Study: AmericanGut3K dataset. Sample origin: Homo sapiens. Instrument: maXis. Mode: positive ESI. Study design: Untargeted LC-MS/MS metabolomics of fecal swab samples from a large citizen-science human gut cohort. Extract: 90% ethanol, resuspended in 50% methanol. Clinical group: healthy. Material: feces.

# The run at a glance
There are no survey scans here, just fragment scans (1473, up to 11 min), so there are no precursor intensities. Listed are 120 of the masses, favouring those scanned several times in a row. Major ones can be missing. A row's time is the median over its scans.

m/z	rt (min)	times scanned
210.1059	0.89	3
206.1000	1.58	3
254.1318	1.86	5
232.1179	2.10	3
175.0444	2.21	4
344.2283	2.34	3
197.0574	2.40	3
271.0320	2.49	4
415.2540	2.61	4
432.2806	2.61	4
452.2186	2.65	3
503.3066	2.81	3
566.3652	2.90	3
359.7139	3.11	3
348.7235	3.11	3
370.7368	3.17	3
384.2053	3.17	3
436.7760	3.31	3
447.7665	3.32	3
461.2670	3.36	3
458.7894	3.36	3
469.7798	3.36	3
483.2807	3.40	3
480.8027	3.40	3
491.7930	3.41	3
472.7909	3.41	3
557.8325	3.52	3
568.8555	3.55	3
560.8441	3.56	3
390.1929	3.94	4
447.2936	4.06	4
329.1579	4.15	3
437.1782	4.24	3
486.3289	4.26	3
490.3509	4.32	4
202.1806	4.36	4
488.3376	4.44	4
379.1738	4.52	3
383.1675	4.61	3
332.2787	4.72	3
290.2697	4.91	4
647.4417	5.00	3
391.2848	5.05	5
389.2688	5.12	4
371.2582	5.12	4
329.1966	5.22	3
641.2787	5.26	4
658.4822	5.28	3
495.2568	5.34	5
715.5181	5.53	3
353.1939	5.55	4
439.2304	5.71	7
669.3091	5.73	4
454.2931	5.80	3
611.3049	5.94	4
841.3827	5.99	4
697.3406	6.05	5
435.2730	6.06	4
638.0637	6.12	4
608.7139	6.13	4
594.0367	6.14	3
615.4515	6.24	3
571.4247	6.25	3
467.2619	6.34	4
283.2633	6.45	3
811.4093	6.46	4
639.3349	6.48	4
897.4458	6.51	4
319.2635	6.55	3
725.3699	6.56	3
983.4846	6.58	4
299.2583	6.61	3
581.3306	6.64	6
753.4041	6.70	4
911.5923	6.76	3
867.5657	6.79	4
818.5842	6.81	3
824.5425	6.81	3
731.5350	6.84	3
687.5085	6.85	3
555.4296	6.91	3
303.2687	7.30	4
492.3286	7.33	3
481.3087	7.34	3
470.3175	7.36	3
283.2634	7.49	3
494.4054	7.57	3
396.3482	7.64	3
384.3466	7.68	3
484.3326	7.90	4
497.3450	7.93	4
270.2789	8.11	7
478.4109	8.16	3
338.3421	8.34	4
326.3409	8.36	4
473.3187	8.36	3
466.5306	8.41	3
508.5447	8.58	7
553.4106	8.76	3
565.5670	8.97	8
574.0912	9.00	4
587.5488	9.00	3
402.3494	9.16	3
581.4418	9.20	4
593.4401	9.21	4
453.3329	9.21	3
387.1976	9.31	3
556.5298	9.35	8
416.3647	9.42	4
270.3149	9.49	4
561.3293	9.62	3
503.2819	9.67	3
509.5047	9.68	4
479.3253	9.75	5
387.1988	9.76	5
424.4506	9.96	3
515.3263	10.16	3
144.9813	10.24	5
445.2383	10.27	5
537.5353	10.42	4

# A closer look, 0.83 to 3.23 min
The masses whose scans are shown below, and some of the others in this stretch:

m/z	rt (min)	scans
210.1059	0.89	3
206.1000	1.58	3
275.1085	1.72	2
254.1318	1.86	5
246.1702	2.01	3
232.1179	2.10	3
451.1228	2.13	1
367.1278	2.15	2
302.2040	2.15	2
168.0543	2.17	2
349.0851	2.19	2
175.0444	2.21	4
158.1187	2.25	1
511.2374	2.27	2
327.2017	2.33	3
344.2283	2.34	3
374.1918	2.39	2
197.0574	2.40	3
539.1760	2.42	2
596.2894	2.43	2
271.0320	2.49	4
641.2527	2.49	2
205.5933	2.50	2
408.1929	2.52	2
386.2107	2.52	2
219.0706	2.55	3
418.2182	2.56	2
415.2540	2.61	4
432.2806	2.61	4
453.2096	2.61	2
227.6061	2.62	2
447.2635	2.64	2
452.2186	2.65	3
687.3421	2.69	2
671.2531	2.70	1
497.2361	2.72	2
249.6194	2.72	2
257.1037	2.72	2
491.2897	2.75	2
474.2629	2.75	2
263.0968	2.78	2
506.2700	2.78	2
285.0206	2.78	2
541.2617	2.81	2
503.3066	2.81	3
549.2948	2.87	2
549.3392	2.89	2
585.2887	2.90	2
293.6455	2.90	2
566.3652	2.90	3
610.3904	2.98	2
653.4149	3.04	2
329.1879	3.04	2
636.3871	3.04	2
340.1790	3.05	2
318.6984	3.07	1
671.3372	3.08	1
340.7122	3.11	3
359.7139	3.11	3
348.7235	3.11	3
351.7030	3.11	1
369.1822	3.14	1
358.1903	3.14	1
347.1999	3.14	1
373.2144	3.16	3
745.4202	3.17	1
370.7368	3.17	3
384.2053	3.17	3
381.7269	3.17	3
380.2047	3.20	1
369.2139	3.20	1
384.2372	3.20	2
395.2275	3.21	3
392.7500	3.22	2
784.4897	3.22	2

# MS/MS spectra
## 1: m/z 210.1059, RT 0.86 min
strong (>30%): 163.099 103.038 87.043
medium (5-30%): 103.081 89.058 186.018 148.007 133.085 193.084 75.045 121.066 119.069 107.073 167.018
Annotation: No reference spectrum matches. No formula scored well. Small ions: 103.038 C4H7O3+.

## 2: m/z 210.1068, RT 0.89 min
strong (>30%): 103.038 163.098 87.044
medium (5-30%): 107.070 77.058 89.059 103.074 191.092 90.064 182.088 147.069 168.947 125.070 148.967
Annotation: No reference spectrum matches. No formula scored well. Small ions: 107.070 C4H11O3+.

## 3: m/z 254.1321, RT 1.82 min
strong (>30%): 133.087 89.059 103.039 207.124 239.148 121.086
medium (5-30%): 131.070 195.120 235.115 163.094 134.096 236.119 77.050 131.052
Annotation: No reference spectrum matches. No formula scored well. Small ions: 134.096 C9H12N+, 89.059 C4H9O2+.

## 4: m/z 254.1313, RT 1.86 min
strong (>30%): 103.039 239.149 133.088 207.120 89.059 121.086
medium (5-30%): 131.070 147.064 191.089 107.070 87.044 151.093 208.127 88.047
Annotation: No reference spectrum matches. No formula scored well.

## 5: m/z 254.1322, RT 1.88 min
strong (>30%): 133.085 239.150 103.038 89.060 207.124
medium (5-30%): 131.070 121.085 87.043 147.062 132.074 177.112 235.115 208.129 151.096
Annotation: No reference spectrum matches. No formula scored well. Small ions: 121.085 C5H13O3+, 103.038 C4H7O3+, 87.043 C4H7O2+.

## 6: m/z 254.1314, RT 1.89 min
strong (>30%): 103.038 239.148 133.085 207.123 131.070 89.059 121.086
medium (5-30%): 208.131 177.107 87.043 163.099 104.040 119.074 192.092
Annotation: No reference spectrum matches. No formula scored well.

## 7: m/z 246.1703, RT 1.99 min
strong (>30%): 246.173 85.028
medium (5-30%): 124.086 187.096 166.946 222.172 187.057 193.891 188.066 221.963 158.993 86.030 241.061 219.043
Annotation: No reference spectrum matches. No formula scored well. Mass differences fit C3H9N to 187.096. Small ions: 85.028 C4H5O2+.

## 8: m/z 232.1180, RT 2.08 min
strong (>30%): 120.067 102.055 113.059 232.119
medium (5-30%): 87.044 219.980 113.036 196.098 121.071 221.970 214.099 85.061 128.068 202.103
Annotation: Tentative composition C10H18NO5+. A better scan would help confirm this.
Peak formulas, by exact mass: 87.044 = C4H7O2+; 102.055 = C4H8NO2+; 113.059 = C6H9O2+; 232.119 = C10H18NO5+ precursor

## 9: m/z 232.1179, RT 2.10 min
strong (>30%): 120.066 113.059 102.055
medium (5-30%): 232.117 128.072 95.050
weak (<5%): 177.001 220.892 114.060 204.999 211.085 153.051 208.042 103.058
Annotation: Likely formula C10H17NO5 ([M+H]+, ion C10H18NO5+). A better scan would help confirm this.
Candidates for C10H17NO5 [M+H]+, with the chance of each: CC(=CC(=O)N(O)CCCC(=O)O)CCO (in silico) 0.19; none of these 0.81
Peak formulas, by exact mass: 102.055 = C4H8NO2+; 113.059 = C6H9O2+; 120.066 = C4H10NO3+; 232.117 = C10H18NO5+ precursor

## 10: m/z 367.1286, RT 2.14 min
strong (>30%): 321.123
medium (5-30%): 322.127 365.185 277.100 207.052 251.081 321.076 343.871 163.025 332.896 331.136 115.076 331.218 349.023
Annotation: Likely formula C20H18N2O5 ([M+H]+, ion C20H19N2O5+).
Peak formulas, by exact mass: 115.076 = C6H11O2+; 207.052 = C10H9NO4+•; 251.081 = C15H11N2O2+; 321.076 = C19H13O5+ (loss of CH6N2); 321.123 = C19H17N2O3+ (loss of CH2O2)

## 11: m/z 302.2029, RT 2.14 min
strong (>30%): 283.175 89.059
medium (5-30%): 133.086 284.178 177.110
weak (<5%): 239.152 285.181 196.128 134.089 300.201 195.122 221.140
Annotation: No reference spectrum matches. No formula scored well. Small ions: 89.059 C4H9O2+.

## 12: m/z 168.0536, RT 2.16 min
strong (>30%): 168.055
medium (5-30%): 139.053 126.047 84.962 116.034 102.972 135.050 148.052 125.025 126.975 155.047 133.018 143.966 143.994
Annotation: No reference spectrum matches. No formula scored well. Mass differences fit H2O + NH3 to 133.018.

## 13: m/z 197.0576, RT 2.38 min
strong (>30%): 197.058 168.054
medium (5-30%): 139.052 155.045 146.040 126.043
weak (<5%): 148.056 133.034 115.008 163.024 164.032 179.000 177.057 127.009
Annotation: Tentative composition C11H10NaO2+. This ion alone may not settle the call.
Peak formulas, by exact mass: 168.054 = C10H9NaO+•; 197.058 = C11H10NaO2+ precursor

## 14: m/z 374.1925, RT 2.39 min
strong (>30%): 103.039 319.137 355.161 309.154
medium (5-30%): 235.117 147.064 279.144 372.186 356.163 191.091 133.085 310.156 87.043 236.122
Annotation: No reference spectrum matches. No formula scored well. Small ions: 103.039 C4H7O3+, 87.043 C4H7O2+.

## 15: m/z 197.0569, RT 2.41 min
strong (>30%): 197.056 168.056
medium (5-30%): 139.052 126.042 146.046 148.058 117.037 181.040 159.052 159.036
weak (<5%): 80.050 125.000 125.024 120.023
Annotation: Tentative composition C11H10NaO2+. This ion alone may not settle the call.

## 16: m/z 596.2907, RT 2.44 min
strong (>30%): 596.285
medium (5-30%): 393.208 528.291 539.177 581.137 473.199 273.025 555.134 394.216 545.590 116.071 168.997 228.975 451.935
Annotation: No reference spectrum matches. No formula scored well. Mass differences fit C8H13NO5 to 393.208. Small ions: 116.071 C5H10NO2+.

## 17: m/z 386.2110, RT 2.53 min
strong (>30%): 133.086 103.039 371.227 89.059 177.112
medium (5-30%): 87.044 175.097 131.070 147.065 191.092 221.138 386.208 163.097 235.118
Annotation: Probably not a sample metabolite as such: magnesium adduct ion, MgC13H34N2O9+.

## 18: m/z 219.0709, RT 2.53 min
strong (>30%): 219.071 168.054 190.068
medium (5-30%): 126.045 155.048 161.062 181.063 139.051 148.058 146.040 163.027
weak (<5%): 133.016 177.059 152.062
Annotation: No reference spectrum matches. No formula scored well. Mass differences fit C2H2O to 177.059.

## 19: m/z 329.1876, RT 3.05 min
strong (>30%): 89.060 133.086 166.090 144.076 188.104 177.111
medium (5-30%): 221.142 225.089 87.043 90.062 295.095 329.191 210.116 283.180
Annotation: Tentative composition C19H25N2O3+. A better scan would help confirm this. Some main peaks are unassigned, so the spectrum may be mixed.

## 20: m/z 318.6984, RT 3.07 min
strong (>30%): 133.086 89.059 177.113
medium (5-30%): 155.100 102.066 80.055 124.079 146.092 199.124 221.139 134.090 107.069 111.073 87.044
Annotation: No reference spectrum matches. No formula scored well. Small ions: 107.069 C4H11O3+, 89.059 C4H9O2+, 87.044 C4H7O2+.

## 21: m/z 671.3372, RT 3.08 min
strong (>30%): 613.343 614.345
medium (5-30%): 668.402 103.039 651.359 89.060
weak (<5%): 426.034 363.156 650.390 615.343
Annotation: Tentative composition C35H52NaO11+. A better scan would help confirm this.

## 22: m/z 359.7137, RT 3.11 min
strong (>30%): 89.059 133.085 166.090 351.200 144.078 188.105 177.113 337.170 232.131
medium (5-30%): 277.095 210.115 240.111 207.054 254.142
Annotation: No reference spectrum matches. No formula scored well. Small ions: 89.059 C4H9O2+.

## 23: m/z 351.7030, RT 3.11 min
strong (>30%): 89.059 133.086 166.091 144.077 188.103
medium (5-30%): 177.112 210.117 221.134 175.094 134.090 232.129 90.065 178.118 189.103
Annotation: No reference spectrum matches. No formula scored well. Small ions: 133.086 C6H13O3+, 89.059 C4H9O2+.

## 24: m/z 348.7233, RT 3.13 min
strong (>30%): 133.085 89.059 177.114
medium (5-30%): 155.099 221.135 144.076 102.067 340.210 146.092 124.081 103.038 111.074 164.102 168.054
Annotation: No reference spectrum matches. No formula scored well. Small ions: 144.076 C5H10N3O2+, 103.038 C4H7O3+, 89.059 C4H9O2+.

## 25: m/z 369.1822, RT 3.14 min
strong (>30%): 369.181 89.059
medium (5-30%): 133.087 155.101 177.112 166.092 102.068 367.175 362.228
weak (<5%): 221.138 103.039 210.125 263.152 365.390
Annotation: Ion formula C21H25N2O4+; adduct and structure open. A better scan would help confirm this.

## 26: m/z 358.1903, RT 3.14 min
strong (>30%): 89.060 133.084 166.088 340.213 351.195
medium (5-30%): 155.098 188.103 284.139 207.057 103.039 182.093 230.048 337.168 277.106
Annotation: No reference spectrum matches. No formula scored well. Small ions: 103.039 C4H7O3+, 89.060 C4H9O2+.

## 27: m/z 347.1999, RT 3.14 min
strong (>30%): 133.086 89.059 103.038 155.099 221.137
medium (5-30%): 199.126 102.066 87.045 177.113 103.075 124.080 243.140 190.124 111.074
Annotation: Probably not a sample metabolite as such: magnesium adduct ion, MgC18H31N2OS+.

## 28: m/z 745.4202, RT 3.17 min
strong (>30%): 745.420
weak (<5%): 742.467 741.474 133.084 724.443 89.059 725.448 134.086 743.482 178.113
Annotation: Tentative composition C32H66NaO17+. A better scan would help confirm this.

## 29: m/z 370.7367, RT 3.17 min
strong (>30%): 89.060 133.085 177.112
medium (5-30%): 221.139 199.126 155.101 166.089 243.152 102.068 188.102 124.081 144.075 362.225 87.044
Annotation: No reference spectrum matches. No formula scored well. Small ions: 89.060 C4H9O2+, 87.044 C4H7O2+.

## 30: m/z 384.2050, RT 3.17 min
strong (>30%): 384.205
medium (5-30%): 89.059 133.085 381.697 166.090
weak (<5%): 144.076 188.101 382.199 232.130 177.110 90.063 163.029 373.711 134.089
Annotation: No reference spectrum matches. No formula scored well. Small ions: 144.076 C5H10N3O2+, 89.059 C4H9O2+.

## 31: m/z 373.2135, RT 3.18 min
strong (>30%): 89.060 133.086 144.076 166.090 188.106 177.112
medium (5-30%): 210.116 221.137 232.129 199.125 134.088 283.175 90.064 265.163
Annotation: Probably not a sample metabolite as such: magnesium adduct ion, MgC11H33N4O8+.

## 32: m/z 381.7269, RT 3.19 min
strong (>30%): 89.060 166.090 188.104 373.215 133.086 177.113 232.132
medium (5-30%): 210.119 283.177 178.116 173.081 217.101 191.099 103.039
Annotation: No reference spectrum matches. No formula scored well. Small ions: 133.086 C6H13O3+, 103.039 C4H7O3+, 89.060 C4H9O2+.

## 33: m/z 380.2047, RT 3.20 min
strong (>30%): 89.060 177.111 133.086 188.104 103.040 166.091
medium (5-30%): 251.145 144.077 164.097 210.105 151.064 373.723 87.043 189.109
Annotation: Tentative composition C20H30NO6+. A better scan would help confirm this.
Peak formulas, by exact mass: 87.043 = C4H7O2+; 89.060 = C4H9O2+; 103.040 = C4H7O3+; 133.086 = C6H13O3+; 177.111 = C8H17O4+

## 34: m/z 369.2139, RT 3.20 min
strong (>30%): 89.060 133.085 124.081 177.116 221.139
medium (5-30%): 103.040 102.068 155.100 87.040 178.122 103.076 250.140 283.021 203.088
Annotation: Probably not a sample metabolite as such: magnesium adduct ion, MgC15H36NO5Cl+.

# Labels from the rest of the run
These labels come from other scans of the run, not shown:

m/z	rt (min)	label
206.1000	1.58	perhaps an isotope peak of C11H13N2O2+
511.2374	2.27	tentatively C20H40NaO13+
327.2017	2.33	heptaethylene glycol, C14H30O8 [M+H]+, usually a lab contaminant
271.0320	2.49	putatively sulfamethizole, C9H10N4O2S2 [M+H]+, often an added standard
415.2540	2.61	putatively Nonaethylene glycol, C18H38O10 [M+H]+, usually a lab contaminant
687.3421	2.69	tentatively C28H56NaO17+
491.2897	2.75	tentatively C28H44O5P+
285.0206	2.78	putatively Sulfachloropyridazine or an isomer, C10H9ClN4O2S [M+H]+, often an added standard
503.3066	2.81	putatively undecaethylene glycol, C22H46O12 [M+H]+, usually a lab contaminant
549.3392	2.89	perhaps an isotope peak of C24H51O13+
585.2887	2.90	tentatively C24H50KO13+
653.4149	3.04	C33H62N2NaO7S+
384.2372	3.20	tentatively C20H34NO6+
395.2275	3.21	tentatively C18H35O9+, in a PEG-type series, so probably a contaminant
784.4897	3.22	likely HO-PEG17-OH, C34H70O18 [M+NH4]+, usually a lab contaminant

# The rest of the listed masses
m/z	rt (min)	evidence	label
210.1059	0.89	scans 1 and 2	unknown
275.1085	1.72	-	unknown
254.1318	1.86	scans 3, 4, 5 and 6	unknown
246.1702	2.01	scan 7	unknown
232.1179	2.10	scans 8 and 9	probably C10H17NO5 [M+H]+
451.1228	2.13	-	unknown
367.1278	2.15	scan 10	probably C20H18N2O5 [M+H]+
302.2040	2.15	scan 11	unknown
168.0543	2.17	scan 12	unknown
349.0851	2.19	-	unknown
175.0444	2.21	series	probably an ethoxylated polymer, in a series with steps of C2H4O
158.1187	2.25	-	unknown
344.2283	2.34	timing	probably [M+NH4]+ of the molecule that gives 327.2017 (heptaethylene glycol), usually a lab contaminant
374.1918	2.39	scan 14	unknown
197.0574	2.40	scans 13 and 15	tentatively C11H10NaO2+, in a PEG-type series, so probably a contaminant
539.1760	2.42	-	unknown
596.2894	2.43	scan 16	unknown
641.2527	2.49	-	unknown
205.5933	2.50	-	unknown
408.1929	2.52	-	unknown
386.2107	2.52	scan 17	probably a magnesium adduct ion
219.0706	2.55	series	probably an ethoxylated polymer, in a series with steps of C2H4O
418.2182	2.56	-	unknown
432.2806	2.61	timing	probably [M+NH4]+ of the molecule that gives 415.2540 (putatively Nonaethylene glycol), usually a lab contaminant
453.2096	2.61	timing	probably [M+K]+ of the molecule that gives 415.2540 (putatively Nonaethylene glycol), usually a lab contaminant
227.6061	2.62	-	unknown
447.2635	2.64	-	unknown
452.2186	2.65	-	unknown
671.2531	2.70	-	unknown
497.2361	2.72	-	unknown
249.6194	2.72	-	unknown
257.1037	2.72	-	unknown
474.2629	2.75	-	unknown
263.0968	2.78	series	probably an ethoxylated polymer, in a series with steps of C2H4O
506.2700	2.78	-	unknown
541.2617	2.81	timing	probably [M+K]+ of the molecule that gives 503.3066 (putatively undecaethylene glycol), usually a lab contaminant
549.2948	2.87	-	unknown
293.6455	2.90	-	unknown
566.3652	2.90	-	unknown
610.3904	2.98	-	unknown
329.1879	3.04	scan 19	tentatively C19H25N2O3+ (the spectrum may be mixed)
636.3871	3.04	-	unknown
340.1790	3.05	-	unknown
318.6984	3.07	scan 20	unknown
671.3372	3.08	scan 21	tentatively C35H52NaO11+
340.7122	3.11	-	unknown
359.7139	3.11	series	probably an ethoxylated polymer, in a series with steps of C2H4O
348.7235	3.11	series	probably an ethoxylated polymer, in a series with steps of C2H4O
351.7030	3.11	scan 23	unknown
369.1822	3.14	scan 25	probably C21H25N2O4+
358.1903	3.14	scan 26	unknown
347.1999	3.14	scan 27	probably a magnesium adduct ion
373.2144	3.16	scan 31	probably a magnesium adduct ion, in a PEG-type series, so probably a contaminant
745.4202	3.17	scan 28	tentatively C32H66NaO17+
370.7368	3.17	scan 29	unknown
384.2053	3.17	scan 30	unknown
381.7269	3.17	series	probably an ethoxylated polymer, in a series with steps of C2H4O
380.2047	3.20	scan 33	tentatively C20H30NO6+
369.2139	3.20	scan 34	probably a magnesium adduct ion
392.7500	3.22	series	probably an ethoxylated polymer, in a series with steps of C2H4O

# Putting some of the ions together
- At 2.33 min, 2 masses probably come from one molecule, heptaethylene glycol (C14H30O8), usually a lab contaminant: 327.2017 [M+H]+ and 344.2283 [M+NH4]+.
- At 2.61 min, 3 masses probably come from one molecule, putatively Nonaethylene glycol (C18H38O10), usually a lab contaminant: 415.2540 [M+H]+, 432.2806 [M+NH4]+ and 453.2096 [M+K]+.
- At 2.81 min, 2 masses probably come from one molecule, putatively undecaethylene glycol (C22H46O12), usually a lab contaminant: 503.3066 [M+H]+ and 541.2617 [M+K]+.